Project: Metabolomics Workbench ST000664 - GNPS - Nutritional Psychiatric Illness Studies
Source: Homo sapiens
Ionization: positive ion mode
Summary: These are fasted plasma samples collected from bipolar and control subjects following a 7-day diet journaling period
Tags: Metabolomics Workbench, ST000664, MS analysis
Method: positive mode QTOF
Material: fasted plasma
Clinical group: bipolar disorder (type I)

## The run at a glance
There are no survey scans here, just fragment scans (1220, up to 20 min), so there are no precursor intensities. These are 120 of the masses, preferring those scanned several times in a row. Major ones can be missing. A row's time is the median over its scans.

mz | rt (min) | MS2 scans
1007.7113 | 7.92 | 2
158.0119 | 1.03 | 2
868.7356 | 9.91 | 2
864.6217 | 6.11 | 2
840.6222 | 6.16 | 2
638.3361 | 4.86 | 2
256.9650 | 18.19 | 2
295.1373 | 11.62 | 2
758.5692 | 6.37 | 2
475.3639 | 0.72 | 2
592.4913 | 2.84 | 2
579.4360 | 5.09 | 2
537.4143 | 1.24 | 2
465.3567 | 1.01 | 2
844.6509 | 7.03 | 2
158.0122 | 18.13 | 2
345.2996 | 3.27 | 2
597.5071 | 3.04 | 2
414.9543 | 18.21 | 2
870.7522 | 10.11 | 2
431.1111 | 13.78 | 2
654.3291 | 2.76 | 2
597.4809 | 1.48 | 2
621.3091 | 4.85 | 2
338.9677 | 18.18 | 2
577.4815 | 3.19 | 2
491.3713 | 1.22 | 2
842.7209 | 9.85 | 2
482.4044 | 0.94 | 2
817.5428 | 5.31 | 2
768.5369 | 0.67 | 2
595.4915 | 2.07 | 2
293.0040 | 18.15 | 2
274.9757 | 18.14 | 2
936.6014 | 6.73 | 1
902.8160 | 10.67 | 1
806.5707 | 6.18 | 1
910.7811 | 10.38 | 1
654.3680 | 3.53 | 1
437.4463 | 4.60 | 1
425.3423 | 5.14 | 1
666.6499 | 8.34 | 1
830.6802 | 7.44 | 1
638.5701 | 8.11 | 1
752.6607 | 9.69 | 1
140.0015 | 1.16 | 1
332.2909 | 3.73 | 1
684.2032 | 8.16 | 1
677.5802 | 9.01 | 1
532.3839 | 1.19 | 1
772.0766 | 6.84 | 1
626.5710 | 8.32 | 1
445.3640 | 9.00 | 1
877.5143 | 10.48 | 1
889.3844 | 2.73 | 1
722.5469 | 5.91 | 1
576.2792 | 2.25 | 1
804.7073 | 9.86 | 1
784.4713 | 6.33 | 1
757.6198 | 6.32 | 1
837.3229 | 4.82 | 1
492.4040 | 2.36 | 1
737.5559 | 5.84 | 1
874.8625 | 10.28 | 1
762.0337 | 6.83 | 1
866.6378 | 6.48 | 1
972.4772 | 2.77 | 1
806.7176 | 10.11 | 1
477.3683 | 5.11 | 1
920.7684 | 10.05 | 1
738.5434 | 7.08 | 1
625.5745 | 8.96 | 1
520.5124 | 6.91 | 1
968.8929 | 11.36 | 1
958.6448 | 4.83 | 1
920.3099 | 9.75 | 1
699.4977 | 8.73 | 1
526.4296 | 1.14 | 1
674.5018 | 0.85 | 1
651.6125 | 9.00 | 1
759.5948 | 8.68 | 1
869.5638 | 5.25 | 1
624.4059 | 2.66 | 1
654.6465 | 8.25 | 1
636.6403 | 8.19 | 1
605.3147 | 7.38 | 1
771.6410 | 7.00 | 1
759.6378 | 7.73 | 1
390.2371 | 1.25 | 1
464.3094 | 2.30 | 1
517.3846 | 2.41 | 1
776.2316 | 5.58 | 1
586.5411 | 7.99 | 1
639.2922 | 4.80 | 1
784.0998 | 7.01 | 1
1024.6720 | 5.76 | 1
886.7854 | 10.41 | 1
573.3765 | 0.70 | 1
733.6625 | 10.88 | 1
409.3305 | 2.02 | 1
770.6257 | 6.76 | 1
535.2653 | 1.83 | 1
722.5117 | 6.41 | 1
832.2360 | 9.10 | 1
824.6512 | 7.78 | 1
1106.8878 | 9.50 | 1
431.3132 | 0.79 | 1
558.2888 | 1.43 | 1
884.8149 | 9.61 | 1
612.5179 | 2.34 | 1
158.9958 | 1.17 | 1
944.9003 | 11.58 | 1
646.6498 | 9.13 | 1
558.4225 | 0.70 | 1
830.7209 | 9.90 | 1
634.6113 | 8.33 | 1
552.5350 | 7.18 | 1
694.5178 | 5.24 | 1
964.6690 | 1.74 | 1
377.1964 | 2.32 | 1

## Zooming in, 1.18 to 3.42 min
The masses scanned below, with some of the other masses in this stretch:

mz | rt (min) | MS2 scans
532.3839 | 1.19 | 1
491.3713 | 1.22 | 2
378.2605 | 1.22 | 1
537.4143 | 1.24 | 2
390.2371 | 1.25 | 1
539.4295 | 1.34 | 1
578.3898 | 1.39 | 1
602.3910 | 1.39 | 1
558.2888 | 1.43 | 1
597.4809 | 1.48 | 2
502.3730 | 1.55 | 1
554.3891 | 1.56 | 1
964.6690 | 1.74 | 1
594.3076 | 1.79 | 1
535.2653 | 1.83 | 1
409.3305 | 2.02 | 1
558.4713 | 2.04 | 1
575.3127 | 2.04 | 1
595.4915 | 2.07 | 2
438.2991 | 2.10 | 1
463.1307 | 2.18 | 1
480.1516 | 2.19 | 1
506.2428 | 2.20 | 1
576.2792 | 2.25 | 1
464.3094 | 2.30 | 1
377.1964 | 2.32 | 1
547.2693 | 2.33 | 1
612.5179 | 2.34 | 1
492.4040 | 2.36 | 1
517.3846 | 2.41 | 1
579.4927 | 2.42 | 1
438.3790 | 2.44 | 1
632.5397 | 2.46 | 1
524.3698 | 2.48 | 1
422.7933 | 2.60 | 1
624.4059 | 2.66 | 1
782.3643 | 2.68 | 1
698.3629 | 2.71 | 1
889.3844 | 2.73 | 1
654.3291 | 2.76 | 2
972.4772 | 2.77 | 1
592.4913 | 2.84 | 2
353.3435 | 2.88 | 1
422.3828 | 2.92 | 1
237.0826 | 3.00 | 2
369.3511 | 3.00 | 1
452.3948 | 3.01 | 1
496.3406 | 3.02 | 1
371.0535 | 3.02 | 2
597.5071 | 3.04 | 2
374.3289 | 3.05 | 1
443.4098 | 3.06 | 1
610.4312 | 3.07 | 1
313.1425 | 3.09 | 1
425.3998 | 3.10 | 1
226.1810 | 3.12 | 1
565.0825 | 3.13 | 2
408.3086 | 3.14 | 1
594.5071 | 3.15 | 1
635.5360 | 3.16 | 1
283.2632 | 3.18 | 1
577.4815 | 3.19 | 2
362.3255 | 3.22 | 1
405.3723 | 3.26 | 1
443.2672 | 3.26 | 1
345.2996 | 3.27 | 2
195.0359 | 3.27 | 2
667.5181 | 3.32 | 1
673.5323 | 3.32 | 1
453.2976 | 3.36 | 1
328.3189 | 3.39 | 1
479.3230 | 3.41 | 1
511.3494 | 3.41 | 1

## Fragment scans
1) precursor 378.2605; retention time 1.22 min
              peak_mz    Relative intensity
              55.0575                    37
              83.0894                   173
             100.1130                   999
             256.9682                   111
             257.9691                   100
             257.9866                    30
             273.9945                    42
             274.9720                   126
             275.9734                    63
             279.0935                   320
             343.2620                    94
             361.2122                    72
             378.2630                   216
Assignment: Ion formula probably C20H37NNaO4+. This ion alone may not settle the call.
Assigned peaks:
- 100.1130: C6H14N+
- 378.2630: C20H37NNaO4+ (precursor)

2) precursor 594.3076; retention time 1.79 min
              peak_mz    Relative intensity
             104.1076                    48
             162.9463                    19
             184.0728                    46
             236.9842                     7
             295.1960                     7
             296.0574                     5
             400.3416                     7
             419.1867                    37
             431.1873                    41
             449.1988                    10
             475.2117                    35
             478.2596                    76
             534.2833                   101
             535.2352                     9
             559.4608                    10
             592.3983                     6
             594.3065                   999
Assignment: Low-mass fragments fit 104.1076 C5H14NO+. Tentative formulas, best first: C29H49NNaO8S+ 0.10. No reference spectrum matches.

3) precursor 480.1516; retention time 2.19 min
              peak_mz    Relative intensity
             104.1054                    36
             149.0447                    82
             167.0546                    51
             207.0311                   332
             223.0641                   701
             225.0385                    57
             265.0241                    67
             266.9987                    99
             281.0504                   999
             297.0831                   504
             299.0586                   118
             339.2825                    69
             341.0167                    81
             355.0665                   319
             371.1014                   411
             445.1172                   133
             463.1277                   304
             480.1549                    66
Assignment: Neutral losses: NH3 to 463.1277, H2O + NH3 to 445.1172. No confident formula. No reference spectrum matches.

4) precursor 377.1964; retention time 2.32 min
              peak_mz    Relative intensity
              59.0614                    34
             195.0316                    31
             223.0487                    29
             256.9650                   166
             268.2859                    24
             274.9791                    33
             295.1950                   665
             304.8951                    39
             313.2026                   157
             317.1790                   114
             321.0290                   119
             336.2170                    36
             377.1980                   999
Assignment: Low-mass fragments fit 59.0614 C2H7N2+. Tentative formulas, best first: C22H25N4O2+ 0.27. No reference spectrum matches.

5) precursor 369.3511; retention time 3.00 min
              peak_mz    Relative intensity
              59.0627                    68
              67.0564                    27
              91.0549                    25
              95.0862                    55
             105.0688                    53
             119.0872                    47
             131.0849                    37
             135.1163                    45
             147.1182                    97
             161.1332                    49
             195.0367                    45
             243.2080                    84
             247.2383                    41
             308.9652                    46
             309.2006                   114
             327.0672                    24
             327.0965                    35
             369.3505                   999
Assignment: Ion formula probably C27H45+.

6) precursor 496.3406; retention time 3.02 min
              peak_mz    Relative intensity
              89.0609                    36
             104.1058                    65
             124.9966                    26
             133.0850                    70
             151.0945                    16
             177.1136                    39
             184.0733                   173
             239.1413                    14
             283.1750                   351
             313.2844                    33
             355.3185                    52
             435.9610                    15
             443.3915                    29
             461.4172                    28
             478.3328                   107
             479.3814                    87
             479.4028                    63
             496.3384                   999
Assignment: Composition C24H51NO7P+; not identified further. This scan alone may not settle the call.

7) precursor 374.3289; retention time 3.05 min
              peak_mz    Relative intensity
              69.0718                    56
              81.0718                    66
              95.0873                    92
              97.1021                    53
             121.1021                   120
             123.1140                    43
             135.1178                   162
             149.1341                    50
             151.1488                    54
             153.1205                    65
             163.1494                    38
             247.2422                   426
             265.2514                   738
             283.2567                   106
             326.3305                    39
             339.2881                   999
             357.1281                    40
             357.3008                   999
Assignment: Likely the lipid MG 18:1 (C21H40O4, [M+NH4]+).
Assigned peaks:
- 97.1021: C7H13+
- 121.1021: C9H13+
- 135.1178: C10H15+
- 151.1488: C11H19+
- 247.2422: C18H31+
- 265.2514: C18H33O+
- 339.2881: C21H39O3+ loss of H2O + NH3
- 357.3008: C21H41O4+ loss of NH3

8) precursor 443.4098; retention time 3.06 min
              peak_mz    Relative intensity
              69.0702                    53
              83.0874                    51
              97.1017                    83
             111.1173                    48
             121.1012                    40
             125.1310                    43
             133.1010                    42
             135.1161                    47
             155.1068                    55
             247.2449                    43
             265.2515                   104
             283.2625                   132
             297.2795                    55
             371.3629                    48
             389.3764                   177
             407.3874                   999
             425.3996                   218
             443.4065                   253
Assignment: C27H55O4+; most likely C27H54O4 as [M+H]+. No structure assigned. Likely class: Fatty Acyls.
Ranked candidates for C27H54O4 [M+H]+:
- 17,20-dihydroxyheptacosanoic acid, CCCCCCCC(O)CCC(O)CCCCCCCCCCCCCCCC(=O)O (21%)
- 10,13-dihydroxyheptacosanoic acid, CCCCCCCCCCCCCCC(O)CCC(O)CCCCCCCCC(=O)O (8%)
- 18,21-dihydroxyheptacosanoic acid, CCCCCCC(O)CCC(O)CCCCCCCCCCCCCCCCC(=O)O (7%)
- 16,19-dihydroxyheptacosanoic acid, CCCCCCCCC(O)CCC(O)CCCCCCCCCCCCCCC(=O)O (5%)
- none of these (59%)
Assigned peaks:
- 69.0702: C5H9+
- 97.1017: C7H13+
- 111.1173: C8H15+
- 121.1012: C9H13+
- 133.1010: C10H13+
- 135.1161: C10H15+
- 155.1068: C9H15O2+
- 283.2625: C18H35O2+
- 297.2795: C19H37O2+
- 389.3764: C27H49O+ loss of 3 H2O
- 407.3874: C27H51O2+ loss of 2 H2O
- 425.3996: C27H53O3+ loss of H2O
- 443.4065: C27H55O4+ (precursor)

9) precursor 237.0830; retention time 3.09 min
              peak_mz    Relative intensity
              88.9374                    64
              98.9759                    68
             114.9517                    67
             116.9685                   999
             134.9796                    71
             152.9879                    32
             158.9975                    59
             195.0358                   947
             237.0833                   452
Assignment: Reads as inorganic or metal-containing ion.

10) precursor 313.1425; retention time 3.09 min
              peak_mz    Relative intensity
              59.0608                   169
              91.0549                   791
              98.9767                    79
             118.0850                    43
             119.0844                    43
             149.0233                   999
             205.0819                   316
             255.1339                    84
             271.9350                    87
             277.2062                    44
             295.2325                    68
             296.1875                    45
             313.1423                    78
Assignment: Tentatively Benzyl butyl phthalate, CCCCOC(=O)c1ccccc1C(=O)OCc1ccccc1 or a related isomer (C19H20O4, [M+H]+). The call may need more than this one scan.
Assigned peaks:
- 91.0549: C7H7+
- 149.0233: C8H5O3+
- 313.1423: C19H21O4+ (precursor)

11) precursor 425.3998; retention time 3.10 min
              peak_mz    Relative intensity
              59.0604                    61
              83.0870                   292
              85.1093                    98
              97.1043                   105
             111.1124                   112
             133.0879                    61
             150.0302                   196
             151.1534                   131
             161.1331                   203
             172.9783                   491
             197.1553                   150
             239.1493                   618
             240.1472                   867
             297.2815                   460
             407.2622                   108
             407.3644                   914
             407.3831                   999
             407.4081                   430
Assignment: Appears at about the same time as scan 8, and together they fit one molecule, C27H54O4, as [M+H]+ there and [M+H-H2O]+ here. Without that clue: Low-mass fragments fit 161.1331 C12H17+, 59.0604 C2H7N2+. No confident formula. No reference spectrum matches.

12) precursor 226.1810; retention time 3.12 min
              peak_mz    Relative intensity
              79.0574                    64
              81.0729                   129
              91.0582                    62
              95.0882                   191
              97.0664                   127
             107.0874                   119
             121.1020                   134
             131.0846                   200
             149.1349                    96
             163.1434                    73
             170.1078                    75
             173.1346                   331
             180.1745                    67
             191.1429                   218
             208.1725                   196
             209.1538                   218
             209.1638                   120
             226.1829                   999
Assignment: Low-mass fragments fit 121.1020 C9H13+. No confident formula. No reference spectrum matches.

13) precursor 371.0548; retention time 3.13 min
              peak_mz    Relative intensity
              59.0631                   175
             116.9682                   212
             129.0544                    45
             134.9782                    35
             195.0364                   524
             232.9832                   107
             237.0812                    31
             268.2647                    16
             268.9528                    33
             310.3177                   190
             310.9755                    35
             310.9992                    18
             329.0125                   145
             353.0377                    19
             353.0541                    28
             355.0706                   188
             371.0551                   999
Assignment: Reads as metal adduct ion. This scan alone may not settle the call.

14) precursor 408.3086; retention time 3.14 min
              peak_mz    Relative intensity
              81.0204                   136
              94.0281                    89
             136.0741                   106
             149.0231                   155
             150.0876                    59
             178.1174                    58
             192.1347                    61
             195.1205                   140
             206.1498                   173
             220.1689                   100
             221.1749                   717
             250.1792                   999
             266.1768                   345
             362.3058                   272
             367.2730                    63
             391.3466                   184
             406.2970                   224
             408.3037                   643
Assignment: Neutral losses: CH2O2 to 362.3058. Tentative formulas, best first: C24H42NO4+ 0.66. Assuming C24H42NO4+: fragment formulas: 362.3058 C23H40NO2+, 266.1768 C15H24NO3+, 250.1792 C15H24NO2+, 221.1749 C11H25O4+, 220.1689 C14H22NO+, 149.0231 C8H5O3+, 94.0281 C5H4NO+. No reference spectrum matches.

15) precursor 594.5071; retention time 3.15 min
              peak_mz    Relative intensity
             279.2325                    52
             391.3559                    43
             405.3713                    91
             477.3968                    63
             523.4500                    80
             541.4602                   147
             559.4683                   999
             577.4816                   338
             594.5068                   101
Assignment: C36H68NO5+; most likely C36H64O5 as [M+NH4]+. No structure assigned.

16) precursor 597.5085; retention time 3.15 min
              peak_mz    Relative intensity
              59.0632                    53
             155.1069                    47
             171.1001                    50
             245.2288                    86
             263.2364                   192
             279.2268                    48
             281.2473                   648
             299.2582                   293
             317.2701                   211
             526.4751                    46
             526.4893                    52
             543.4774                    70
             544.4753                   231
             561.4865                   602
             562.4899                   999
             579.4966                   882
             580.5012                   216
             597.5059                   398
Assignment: Ion formula probably C36H69O6+.
Assigned peaks:
- 155.1069: C9H15O2+
- 263.2364: C18H31O+
- 281.2473: C18H33O2+
- 299.2582: C18H35O3+
- 317.2701: C18H37O4+
- 543.4774: C36H63O3+ loss of 3 H2O
- 561.4865: C36H65O4+ loss of 2 H2O
- 579.4966: C36H67O5+ loss of H2O
- 597.5059: C36H69O6+ (precursor)

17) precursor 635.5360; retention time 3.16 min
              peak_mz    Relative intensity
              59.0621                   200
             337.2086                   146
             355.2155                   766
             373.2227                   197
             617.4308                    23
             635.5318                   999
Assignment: Ion formula probably C38H71N2O5+. This ion alone may not settle the call.

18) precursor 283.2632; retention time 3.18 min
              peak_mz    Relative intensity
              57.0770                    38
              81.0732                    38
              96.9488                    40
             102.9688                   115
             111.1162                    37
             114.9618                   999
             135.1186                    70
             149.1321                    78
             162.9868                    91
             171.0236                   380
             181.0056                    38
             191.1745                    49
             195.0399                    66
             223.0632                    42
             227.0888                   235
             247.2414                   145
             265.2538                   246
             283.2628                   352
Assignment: Composition C18H35O2+; not identified further. Much of the strong signal is not assigned to this ion.

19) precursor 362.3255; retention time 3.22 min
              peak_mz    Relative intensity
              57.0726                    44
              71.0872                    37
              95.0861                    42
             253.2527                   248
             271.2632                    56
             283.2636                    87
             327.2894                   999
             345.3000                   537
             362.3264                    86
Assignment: Likely the lipid MG 17:0 (C20H40O4, [M+NH4]+).
Assigned peaks:
- 95.0861: C7H11+
- 253.2527: C17H33O+
- 271.2632: C17H35O2+ loss of C3H9NO2
- 283.2636: C18H35O2+
- 327.2894: C20H39O3+ loss of H2O + NH3
- 345.3000: C20H41O4+ loss of NH3
- 362.3264: C20H44NO4+ (precursor)

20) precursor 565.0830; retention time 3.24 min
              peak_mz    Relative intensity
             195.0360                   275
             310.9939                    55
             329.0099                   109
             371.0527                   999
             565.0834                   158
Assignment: Tentative formulas, best first: C16H27N2O16P2+ 0.18. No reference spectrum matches.

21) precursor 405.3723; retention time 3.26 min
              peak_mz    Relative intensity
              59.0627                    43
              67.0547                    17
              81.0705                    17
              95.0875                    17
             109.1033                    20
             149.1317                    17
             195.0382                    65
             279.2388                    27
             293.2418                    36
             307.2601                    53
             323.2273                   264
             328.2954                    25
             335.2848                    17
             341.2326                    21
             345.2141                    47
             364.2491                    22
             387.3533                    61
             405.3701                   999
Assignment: Low-mass fragments fit 81.0705 C6H9+, 67.0547 C5H7+. No confident formula. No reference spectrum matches.

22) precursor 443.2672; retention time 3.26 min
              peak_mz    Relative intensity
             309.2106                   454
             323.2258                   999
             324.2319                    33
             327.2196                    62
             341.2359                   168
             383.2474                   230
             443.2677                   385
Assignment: Neutral losses: C2H4O2 to 383.2474. Tentative formulas, best first: C20H45O6P2+ 0.17. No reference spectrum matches.

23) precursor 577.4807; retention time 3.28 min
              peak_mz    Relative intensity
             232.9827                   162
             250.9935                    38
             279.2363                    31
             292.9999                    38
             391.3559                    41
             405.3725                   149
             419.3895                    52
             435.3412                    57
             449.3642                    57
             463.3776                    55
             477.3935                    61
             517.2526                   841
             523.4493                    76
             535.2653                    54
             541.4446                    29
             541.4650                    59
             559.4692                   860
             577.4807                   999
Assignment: Appears at about the same time as scan 15, and together they fit one molecule, C36H64O5, as [M+NH4]+ there and [M+H]+ here. That would make the ion C36H65O5+.

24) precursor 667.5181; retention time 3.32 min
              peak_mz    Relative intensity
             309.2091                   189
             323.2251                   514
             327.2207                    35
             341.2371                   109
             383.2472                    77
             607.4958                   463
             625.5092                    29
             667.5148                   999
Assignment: Tentative formulas, best first: C45H67N2O2+ 0.11. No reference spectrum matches.

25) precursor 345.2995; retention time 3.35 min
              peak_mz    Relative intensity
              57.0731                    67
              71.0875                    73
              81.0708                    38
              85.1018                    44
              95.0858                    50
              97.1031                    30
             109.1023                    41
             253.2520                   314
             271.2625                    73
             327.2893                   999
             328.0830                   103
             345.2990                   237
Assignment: Elutes with scan 19, and the two masses fit one molecule, C20H40O4, as [M+NH4]+ there and [M+H]+ here. Tentatively the lipid MG 17:0 (C20H40O4, [M+H]+).
Assigned peaks:
- 85.1018: C6H13+
- 95.0858: C7H11+
- 109.1023: C8H13+
- 253.2520: C17H33O+ loss of C3H8O3
- 271.2625: C17H35O2+ loss of C3H6O2
- 327.2893: C20H39O3+ loss of H2O
- 345.2990: C20H41O4+ (precursor)

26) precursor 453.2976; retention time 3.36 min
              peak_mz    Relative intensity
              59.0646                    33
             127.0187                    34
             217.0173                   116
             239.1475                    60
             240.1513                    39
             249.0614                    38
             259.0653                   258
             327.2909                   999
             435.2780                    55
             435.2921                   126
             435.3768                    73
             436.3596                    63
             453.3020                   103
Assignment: C22H46O7P+; most likely C22H45O7P as [M+H]+. No structure assigned. This scan alone may not settle the call.
Ranked candidates for C22H45O7P [M+H]+:
- CCCCCCCCCCCCCCCCC(=O)OCC(O)COP(=O)(OC)OC (in silico) (10%)
- none of these (90%)
Assigned peaks:
- 327.2909: C20H39O3+
- 453.3020: C22H46O7P+ (precursor)

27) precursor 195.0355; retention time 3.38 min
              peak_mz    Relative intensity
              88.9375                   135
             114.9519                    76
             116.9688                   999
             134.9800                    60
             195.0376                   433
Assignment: Reads as inorganic or metal-containing ion.

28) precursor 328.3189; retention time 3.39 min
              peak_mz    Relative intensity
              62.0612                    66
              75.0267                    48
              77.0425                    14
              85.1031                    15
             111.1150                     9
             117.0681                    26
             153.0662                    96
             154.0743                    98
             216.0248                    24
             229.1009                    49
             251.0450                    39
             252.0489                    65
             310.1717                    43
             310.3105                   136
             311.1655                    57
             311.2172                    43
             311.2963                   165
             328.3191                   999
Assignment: Tentatively NAE 18:0, CCCCCCCCCCCCCCCCCC(=O)NCCO or a related isomer (C20H41NO2, [M+H]+).

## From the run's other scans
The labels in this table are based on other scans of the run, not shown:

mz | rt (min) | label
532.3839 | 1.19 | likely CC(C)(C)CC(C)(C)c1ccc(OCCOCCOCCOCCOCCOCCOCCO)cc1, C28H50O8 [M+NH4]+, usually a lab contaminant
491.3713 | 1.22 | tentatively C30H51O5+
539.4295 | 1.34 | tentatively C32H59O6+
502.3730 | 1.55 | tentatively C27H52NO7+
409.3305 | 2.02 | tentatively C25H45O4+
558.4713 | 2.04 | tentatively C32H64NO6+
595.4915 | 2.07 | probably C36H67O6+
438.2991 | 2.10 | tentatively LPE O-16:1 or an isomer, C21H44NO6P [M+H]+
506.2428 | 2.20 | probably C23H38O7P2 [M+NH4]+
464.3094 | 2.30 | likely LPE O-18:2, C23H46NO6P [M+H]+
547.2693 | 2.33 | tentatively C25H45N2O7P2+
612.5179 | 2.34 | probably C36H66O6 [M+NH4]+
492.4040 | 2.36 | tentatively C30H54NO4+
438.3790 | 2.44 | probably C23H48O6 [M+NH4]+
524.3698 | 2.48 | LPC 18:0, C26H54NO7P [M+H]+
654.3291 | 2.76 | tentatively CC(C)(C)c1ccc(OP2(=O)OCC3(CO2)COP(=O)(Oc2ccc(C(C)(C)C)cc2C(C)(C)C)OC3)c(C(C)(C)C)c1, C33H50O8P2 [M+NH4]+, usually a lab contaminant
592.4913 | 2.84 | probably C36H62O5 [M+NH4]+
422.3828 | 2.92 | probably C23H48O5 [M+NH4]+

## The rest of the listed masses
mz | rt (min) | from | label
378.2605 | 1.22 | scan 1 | tentatively C20H37NNaO4+
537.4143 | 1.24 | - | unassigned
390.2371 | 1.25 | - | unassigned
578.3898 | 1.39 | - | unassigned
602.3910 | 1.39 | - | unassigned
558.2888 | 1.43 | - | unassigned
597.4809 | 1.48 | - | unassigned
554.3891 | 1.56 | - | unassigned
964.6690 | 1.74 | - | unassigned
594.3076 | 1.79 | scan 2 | unassigned
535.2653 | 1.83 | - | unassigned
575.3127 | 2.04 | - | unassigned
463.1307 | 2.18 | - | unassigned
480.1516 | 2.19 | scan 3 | unassigned
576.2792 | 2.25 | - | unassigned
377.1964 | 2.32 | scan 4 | unassigned
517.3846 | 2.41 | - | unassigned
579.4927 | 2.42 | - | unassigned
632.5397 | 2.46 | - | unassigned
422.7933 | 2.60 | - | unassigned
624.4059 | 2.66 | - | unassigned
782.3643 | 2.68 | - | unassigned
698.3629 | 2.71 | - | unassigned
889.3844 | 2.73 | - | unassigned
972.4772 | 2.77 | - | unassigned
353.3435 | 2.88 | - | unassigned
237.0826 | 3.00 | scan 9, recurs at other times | probably an inorganic or metal-containing ion (perhaps background, or a peak's tail)
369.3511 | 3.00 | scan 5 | tentatively C27H45+
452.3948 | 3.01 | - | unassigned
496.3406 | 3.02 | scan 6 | probably C24H51NO7P+
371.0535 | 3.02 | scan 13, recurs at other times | probably a metal adduct ion (perhaps background, or a peak's tail)
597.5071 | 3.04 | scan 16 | tentatively C36H69O6+
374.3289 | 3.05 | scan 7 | likely MG 18:1, C21H40O4 [M+NH4]+
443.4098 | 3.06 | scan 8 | probably C27H54O4 [M+H]+
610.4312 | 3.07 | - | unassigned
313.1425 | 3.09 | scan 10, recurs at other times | tentatively Benzyl butyl phthalate or an isomer, C19H20O4 [M+H]+, usually a lab contaminant (perhaps background, or a peak's tail)
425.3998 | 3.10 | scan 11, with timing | probably [M+H-H2O]+ of the molecule that gives 443.4098 (C27H54O4)
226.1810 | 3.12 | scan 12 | unassigned
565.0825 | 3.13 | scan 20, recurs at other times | unassigned (perhaps background, or a peak's tail)
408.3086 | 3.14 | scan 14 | unassigned
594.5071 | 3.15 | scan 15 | probably C36H64O5 [M+NH4]+
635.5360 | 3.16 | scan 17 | tentatively C38H71N2O5+
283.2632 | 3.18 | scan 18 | probably C18H35O2+ (the spectrum may be mixed)
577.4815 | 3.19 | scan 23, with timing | probably [M+H]+ of the molecule that gives 594.5071 (C36H64O5)
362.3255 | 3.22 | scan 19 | likely MG 17:0, C20H40O4 [M+NH4]+
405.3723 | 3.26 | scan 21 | unassigned
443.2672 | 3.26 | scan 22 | unassigned
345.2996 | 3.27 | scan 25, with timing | probably [M+H]+ of the molecule that gives 362.3255 (likely MG 17:0)
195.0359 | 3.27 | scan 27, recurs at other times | probably an inorganic or metal-containing ion (perhaps background, or a peak's tail)
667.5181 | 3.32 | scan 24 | unassigned
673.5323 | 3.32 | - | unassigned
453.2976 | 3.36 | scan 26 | probably C22H45O7P [M+H]+
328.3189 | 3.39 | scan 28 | tentatively NAE 18:0 or an isomer, C20H41NO2 [M+H]+
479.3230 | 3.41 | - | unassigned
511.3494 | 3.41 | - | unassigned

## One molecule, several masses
- At 3.06 min, 2 masses probably come from one molecule, C27H54O4: 443.4098 [M+H]+ and 425.3998 [M+H-H2O]+.
- At 3.15 min, 2 masses probably come from one molecule, C36H64O5: 594.5071 [M+NH4]+ and 577.4815 [M+H]+.
- At 3.22 min, 2 masses probably come from one molecule, likely MG 17:0 (C20H40O4): 362.3255 [M+NH4]+ and 345.2996 [M+H]+.